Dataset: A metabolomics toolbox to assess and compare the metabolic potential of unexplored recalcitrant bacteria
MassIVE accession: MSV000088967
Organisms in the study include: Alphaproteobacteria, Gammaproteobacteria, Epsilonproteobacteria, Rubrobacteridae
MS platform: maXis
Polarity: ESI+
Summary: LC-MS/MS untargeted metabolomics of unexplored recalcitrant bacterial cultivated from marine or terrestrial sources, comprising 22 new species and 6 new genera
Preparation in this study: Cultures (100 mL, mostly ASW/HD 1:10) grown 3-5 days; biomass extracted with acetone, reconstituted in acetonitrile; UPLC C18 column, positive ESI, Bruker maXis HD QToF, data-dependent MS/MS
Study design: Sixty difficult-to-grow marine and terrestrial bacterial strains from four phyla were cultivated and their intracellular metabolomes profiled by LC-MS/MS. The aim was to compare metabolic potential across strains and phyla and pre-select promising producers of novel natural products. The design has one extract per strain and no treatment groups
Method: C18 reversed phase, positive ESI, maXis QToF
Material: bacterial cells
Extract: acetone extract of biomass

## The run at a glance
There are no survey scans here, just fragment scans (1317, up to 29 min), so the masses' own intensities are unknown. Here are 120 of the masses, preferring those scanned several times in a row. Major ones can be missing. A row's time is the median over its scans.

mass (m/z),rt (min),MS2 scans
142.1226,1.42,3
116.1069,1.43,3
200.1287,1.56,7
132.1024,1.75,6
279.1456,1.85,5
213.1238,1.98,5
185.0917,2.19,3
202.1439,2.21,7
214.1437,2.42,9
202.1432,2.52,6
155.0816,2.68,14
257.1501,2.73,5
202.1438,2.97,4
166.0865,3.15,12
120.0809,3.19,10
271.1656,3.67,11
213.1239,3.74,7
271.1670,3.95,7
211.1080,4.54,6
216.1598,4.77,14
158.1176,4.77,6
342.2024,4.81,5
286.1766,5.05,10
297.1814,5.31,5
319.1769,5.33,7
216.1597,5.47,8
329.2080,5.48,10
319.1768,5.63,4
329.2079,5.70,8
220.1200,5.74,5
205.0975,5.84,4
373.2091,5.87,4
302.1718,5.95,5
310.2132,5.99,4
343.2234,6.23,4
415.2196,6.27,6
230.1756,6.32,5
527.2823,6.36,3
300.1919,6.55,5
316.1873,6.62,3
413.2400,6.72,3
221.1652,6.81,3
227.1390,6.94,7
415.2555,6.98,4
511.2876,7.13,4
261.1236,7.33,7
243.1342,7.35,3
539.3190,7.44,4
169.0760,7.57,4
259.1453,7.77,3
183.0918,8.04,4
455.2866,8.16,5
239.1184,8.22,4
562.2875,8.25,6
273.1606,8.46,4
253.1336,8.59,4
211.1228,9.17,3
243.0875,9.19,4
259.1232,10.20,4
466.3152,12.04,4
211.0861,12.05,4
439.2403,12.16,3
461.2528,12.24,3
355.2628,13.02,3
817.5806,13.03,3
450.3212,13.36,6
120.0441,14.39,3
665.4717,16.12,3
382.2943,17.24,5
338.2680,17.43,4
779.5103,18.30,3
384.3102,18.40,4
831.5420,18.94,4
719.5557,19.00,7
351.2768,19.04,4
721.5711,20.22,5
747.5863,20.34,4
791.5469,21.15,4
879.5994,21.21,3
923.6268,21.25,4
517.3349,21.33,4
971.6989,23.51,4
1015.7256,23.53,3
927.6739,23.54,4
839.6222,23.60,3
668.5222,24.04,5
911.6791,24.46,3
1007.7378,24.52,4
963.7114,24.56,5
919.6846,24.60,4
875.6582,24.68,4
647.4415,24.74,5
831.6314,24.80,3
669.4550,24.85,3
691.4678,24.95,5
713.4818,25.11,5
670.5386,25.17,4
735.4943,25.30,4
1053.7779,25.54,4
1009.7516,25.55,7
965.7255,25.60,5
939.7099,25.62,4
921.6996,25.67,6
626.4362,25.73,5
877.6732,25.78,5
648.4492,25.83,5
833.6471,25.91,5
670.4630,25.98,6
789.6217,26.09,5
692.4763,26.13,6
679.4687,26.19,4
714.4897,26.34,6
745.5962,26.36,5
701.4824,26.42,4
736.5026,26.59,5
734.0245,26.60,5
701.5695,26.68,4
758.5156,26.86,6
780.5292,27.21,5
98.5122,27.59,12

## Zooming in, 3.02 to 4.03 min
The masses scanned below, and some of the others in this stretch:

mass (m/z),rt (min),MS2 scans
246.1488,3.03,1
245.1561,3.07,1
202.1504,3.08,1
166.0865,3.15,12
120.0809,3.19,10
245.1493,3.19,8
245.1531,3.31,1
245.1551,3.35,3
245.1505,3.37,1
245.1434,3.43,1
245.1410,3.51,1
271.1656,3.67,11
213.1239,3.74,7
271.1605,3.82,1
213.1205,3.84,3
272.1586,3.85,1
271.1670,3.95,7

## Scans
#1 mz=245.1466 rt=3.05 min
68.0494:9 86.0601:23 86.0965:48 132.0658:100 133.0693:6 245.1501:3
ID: Ion C11H21N2O4+, likely [M+H]+ of C11H20N2O4; structure open. Class: Carboxylic acids and derivatives.
Peaks: 68.0494 = C4H6N+; 86.0601 = C4H8NO+; 86.0965 = C5H12N+; 132.0658 = C5H10NO3+; 245.1501 = precursor
Possible structures for C11H20N2O4 [M+H]+ (probability): CC(C)CC(N)C(=O)N1CC(O)CC1C(=O)O (0.18); isoleucyl-hydroxyproline, CCC(C)C(N)C(=O)N1CC(O)CC1C(=O)O (0.10); other (0.72)

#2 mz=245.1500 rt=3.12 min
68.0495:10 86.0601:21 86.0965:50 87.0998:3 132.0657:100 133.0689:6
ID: Likely CC(C)CC(N)C(=O)N1CC(O)CC1C(=O)O or a close isomer (C11H20N2O4, [M+H]+). Class: Carboxylic acids and derivatives.
Peaks: 68.0495 = C4H6N+; 86.0601 = C4H8NO+; 86.0965 = C5H12N+; 132.0657 = C5H10NO3+

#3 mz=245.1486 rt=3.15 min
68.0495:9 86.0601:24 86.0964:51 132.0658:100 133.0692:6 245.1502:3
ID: Likely CC(C)CC(N)C(=O)N1CC(O)CC1C(=O)O or a close isomer (C11H20N2O4, [M+H]+). Class: Carboxylic acids and derivatives.
Peaks: 68.0495 = C4H6N+; 86.0601 = C4H8NO+; 86.0964 = C5H12N+; 132.0658 = C5H10NO3+; 245.1502 = precursor

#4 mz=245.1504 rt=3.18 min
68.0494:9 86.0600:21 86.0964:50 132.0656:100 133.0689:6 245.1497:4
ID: Likely CC(C)CC(N)C(=O)N1CC(O)CC1C(=O)O or a close isomer (C11H20N2O4, [M+H]+). Class: Carboxylic acids and derivatives.
Peaks: 68.0494 = C4H6N+; 86.0600 = C4H8NO+; 86.0964 = C5H12N+; 132.0656 = C5H10NO3+; 245.1497 = precursor

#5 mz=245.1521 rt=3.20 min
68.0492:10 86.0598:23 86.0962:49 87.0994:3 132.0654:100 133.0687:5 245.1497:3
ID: Ion C11H21N2O4+, likely [M+H]+ of C11H20N2O4; structure open. Class: Carboxylic acids and derivatives.
Peaks: 68.0492 = C4H6N+; 86.0598 = C4H8NO+; 86.0962 = C5H12N+; 132.0654 = C5H10NO3+; 245.1497 = precursor
Possible structures for C11H20N2O4 [M+H]+ (probability): CC(C)CC(N)C(=O)N1CC(O)CC1C(=O)O (0.07); isoleucyl-hydroxyproline, CCC(C)C(N)C(=O)N1CC(O)CC1C(=O)O (0.07); other (0.86)

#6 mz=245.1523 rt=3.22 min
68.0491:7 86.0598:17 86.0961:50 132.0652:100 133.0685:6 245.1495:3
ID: Ion C11H21N2O4+, likely [M+H]+ of C11H20N2O4; structure open. Class: Carboxylic acids and derivatives.
Peaks: 68.0491 = C4H6N+; 86.0598 = C4H8NO+; 86.0961 = C5H12N+; 132.0652 = C5H10NO3+; 245.1495 = precursor
Possible structures for C11H20N2O4 [M+H]+ (probability): CC(C)CC(N)C(=O)N1CC(O)CC1C(=O)O (0.07); isoleucyl-hydroxyproline, CCC(C)C(N)C(=O)N1CC(O)CC1C(=O)O (0.07); other (0.86)

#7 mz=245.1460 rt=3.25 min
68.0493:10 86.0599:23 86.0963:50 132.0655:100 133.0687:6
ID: Low-mass fragments fit 86.0963 C5H12N+.

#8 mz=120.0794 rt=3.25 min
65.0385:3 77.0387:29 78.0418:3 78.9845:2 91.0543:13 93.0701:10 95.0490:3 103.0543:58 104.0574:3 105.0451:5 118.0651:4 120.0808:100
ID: Low-mass fragments fit 118.0651 C8H8N+, 103.0543 C8H7+, 93.0701 C7H9+, 91.0543 C7H7+, 77.0387 C6H5+, 65.0385 C5H5+.

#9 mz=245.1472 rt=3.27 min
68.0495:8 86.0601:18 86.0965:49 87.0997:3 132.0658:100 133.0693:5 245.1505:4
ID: Likely CC(C)CC(N)C(=O)N1CC(O)CC1C(=O)O or a close isomer (C11H20N2O4, [M+H]+). Class: Carboxylic acids and derivatives.
Peaks: 68.0495 = C4H6N+; 86.0601 = C4H8NO+; 86.0965 = C5H12N+; 132.0658 = C5H10NO3+; 245.1505 = precursor

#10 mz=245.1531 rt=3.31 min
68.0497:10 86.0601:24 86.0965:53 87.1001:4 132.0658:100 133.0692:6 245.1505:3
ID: Low-mass fragments fit 86.0965 C5H12N+, 68.0497 C4H6N+.

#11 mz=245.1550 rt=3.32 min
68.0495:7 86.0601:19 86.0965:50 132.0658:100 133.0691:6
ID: Unknown.

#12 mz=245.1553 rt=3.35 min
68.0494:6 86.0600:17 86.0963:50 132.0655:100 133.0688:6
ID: No confident match or formula.

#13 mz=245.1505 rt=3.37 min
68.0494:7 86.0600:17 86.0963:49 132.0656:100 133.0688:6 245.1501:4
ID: Likely CC(C)CC(N)C(=O)N1CC(O)CC1C(=O)O or a close isomer (C11H20N2O4, [M+H]+). Class: Carboxylic acids and derivatives.
Peaks: 68.0494 = C4H6N+; 86.0600 = C4H8NO+; 86.0963 = C5H12N+; 132.0656 = C5H10NO3+; 245.1501 = precursor

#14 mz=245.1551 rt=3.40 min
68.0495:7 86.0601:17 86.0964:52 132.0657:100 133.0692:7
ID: No confident match or formula.

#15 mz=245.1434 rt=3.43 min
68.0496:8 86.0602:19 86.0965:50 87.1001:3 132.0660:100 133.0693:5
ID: Low-mass fragments fit 86.0965 C5H12N+, 86.0602 C4H8NO+, 68.0496 C4H6N+.

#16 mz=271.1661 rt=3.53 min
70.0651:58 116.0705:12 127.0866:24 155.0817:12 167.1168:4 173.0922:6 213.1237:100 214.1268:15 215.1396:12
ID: Ion C13H23N2O4+, likely [M+H]+ of C13H22N2O4; structure open. Class: Carboxylic acids and derivatives.
Peaks: 70.0651 = C4H8N+; 116.0705 = C5H10NO2+; 127.0866 = C6H11N2O+; 155.0817 = C7H11N2O2+; 173.0922 = C7H13N2O3+; 213.1237 = C10H17N2O3+; 215.1396 = C10H19N2O3+
Possible structures for C13H22N2O4 [M+H]+ (probability): CC(=O)CC(C)(C)NCC(=O)N1CCCC1C(=O)O (in silico) (0.17); other (0.83)

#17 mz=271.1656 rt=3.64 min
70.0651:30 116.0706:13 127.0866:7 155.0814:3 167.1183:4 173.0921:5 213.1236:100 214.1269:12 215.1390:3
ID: Ion C13H23N2O4+, likely [M+H]+ of C13H22N2O4; structure open. Class: Carboxylic acids and derivatives.
Peaks: 70.0651 = C4H8N+; 116.0706 = C5H10NO2+; 127.0866 = C6H11N2O+; 173.0921 = C7H13N2O3+; 213.1236 = C10H17N2O3+
Possible structures for C13H22N2O4 [M+H]+ (probability): CC(=O)CC(C)(C)NCC(=O)N1CCCC1C(=O)O (in silico) (0.17); other (0.83)

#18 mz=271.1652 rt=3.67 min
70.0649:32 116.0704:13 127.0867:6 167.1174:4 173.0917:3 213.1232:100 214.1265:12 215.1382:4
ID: Ion C13H23N2O4+, likely [M+H]+ of C13H22N2O4; structure open. Class: Carboxylic acids and derivatives.
Peaks: 70.0649 = C4H8N+; 116.0704 = C5H10NO2+; 127.0867 = C6H11N2O+; 213.1232 = C10H17N2O3+
Possible structures for C13H22N2O4 [M+H]+ (probability): CC(=O)CC(C)(C)NCC(=O)N1CCCC1C(=O)O (in silico) (0.17); other (0.83)

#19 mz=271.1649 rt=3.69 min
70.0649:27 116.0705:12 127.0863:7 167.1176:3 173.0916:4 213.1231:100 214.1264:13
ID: Ion C13H23N2O4+, likely [M+H]+ of C13H22N2O4; structure open. Class: Carboxylic acids and derivatives.
Peaks: 70.0649 = C4H8N+; 116.0705 = C5H10NO2+; 127.0863 = C6H11N2O+; 173.0916 = C7H13N2O3+; 213.1231 = C10H17N2O3+
Possible structures for C13H22N2O4 [M+H]+ (probability): CC(=O)CC(C)(C)NCC(=O)N1CCCC1C(=O)O (in silico) (0.17); other (0.83)

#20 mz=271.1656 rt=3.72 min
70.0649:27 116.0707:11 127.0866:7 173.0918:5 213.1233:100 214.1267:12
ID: Ion C13H23N2O4+, likely [M+H]+ of C13H22N2O4; structure open. Class: Carboxylic acids and derivatives.
Peaks: 70.0649 = C4H8N+; 116.0707 = C5H10NO2+; 127.0866 = C6H11N2O+; 173.0918 = C7H13N2O3+; 213.1233 = C10H17N2O3+
Possible structures for C13H22N2O4 [M+H]+ (probability): CC(=O)CC(C)(C)NCC(=O)N1CCCC1C(=O)O (in silico) (0.17); other (0.83)

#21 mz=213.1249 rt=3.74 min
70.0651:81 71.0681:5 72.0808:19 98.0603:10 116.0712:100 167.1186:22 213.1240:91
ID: [M+H]+ of C10H16N2O3; a weak lead is Pro-Pro, O=C(O)C1CCCN1C(=O)C1CCCN1 or something close to it. Class: Carboxylic acids and derivatives.
Peaks: 70.0651 = C4H8N+; 72.0808 = C4H10N+; 98.0603 = C5H8NO+; 116.0712 = C5H10NO2+; 167.1186 = C9H15N2O+; 213.1240 = precursor

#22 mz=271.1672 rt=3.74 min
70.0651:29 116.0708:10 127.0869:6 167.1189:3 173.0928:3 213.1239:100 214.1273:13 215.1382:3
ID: Ion formula probably C13H23N2O4+. Class: Carboxylic acids and derivatives. This scan alone may not settle the call.
Peaks: 70.0651 = C4H8N+; 116.0708 = C5H10NO2+; 127.0869 = C6H11N2O+; 213.1239 = C10H17N2O3+
Possible structures for C13H22N2O4 [M+H]+ (probability): CC(=O)CC(C)(C)NCC(=O)N1CCCC1C(=O)O (in silico) (0.11); other (0.89)

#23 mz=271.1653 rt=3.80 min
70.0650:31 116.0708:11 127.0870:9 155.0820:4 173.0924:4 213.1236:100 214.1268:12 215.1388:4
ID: Ion C13H23N2O4+, likely [M+H]+ of C13H22N2O4; structure open. Class: Carboxylic acids and derivatives.
Peaks: 70.0650 = C4H8N+; 116.0708 = C5H10NO2+; 127.0870 = C6H11N2O+; 155.0820 = C7H11N2O2+; 173.0924 = C7H13N2O3+; 213.1236 = C10H17N2O3+
Possible structures for C13H22N2O4 [M+H]+ (probability): CC(=O)CC(C)(C)NCC(=O)N1CCCC1C(=O)O (in silico) (0.17); other (0.83)

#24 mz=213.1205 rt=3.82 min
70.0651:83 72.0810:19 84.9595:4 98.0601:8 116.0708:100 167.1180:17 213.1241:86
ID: Ion C10H17N2O3+, likely [M+H]+ of C10H16N2O3; structure open. Class: Carboxylic acids and derivatives.
Peaks: 70.0651 = C4H8N+; 72.0810 = C4H10N+; 98.0601 = C5H8NO+; 116.0708 = C5H10NO2+; 167.1180 = C9H15N2O+; 213.1241 = precursor

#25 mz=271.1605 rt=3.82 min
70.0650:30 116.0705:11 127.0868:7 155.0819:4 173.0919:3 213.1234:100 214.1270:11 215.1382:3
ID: Low-mass fragments fit 70.0650 C4H8N+.

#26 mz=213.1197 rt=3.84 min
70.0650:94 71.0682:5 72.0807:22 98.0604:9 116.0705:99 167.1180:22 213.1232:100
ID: Low-mass fragments fit 116.0705 C5H10NO2+, 72.0807 C4H10N+, 70.0650 C4H8N+.

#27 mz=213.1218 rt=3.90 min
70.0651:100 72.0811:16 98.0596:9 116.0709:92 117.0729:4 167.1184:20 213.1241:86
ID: [M+H]+ of C10H16N2O3; a weak lead is Pro-Pro, O=C(O)C1CCCN1C(=O)C1CCCN1 or something close to it. Class: Carboxylic acids and derivatives.
Peaks: 70.0651 = C4H8N+; 72.0811 = C4H10N+; 98.0596 = C5H8NO+; 116.0709 = C5H10NO2+; 167.1184 = C9H15N2O+; 213.1241 = precursor

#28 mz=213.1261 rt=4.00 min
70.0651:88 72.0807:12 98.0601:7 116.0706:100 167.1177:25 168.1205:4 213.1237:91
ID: Unassigned.

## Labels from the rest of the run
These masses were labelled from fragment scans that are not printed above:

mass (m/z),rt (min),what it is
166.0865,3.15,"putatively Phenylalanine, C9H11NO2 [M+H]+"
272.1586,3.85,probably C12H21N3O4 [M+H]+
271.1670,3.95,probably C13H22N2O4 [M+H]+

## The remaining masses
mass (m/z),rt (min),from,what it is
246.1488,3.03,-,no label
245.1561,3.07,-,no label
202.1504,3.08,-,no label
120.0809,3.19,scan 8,no label
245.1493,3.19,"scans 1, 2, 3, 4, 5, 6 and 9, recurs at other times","likely CC(C)CC(N)C(=O)N1CC(O)CC1C(=O)O or an isomer, C11H20N2O4 [M+H]+ (perhaps background, or a peak's tail)"
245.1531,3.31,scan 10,no label
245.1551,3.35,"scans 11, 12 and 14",no label
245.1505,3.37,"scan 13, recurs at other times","likely CC(C)CC(N)C(=O)N1CC(O)CC1C(=O)O or an isomer, C11H20N2O4 [M+H]+ (perhaps background, or a peak's tail)"
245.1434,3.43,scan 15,no label
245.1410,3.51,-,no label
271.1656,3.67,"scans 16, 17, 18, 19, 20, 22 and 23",probably C13H22N2O4 [M+H]+
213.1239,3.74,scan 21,"tentatively Pro-Pro or an isomer, C10H16N2O3 [M+H]+"
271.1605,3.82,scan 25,no label
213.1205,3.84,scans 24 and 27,"tentatively Pro-Pro or an isomer, C10H16N2O3 [M+H]+"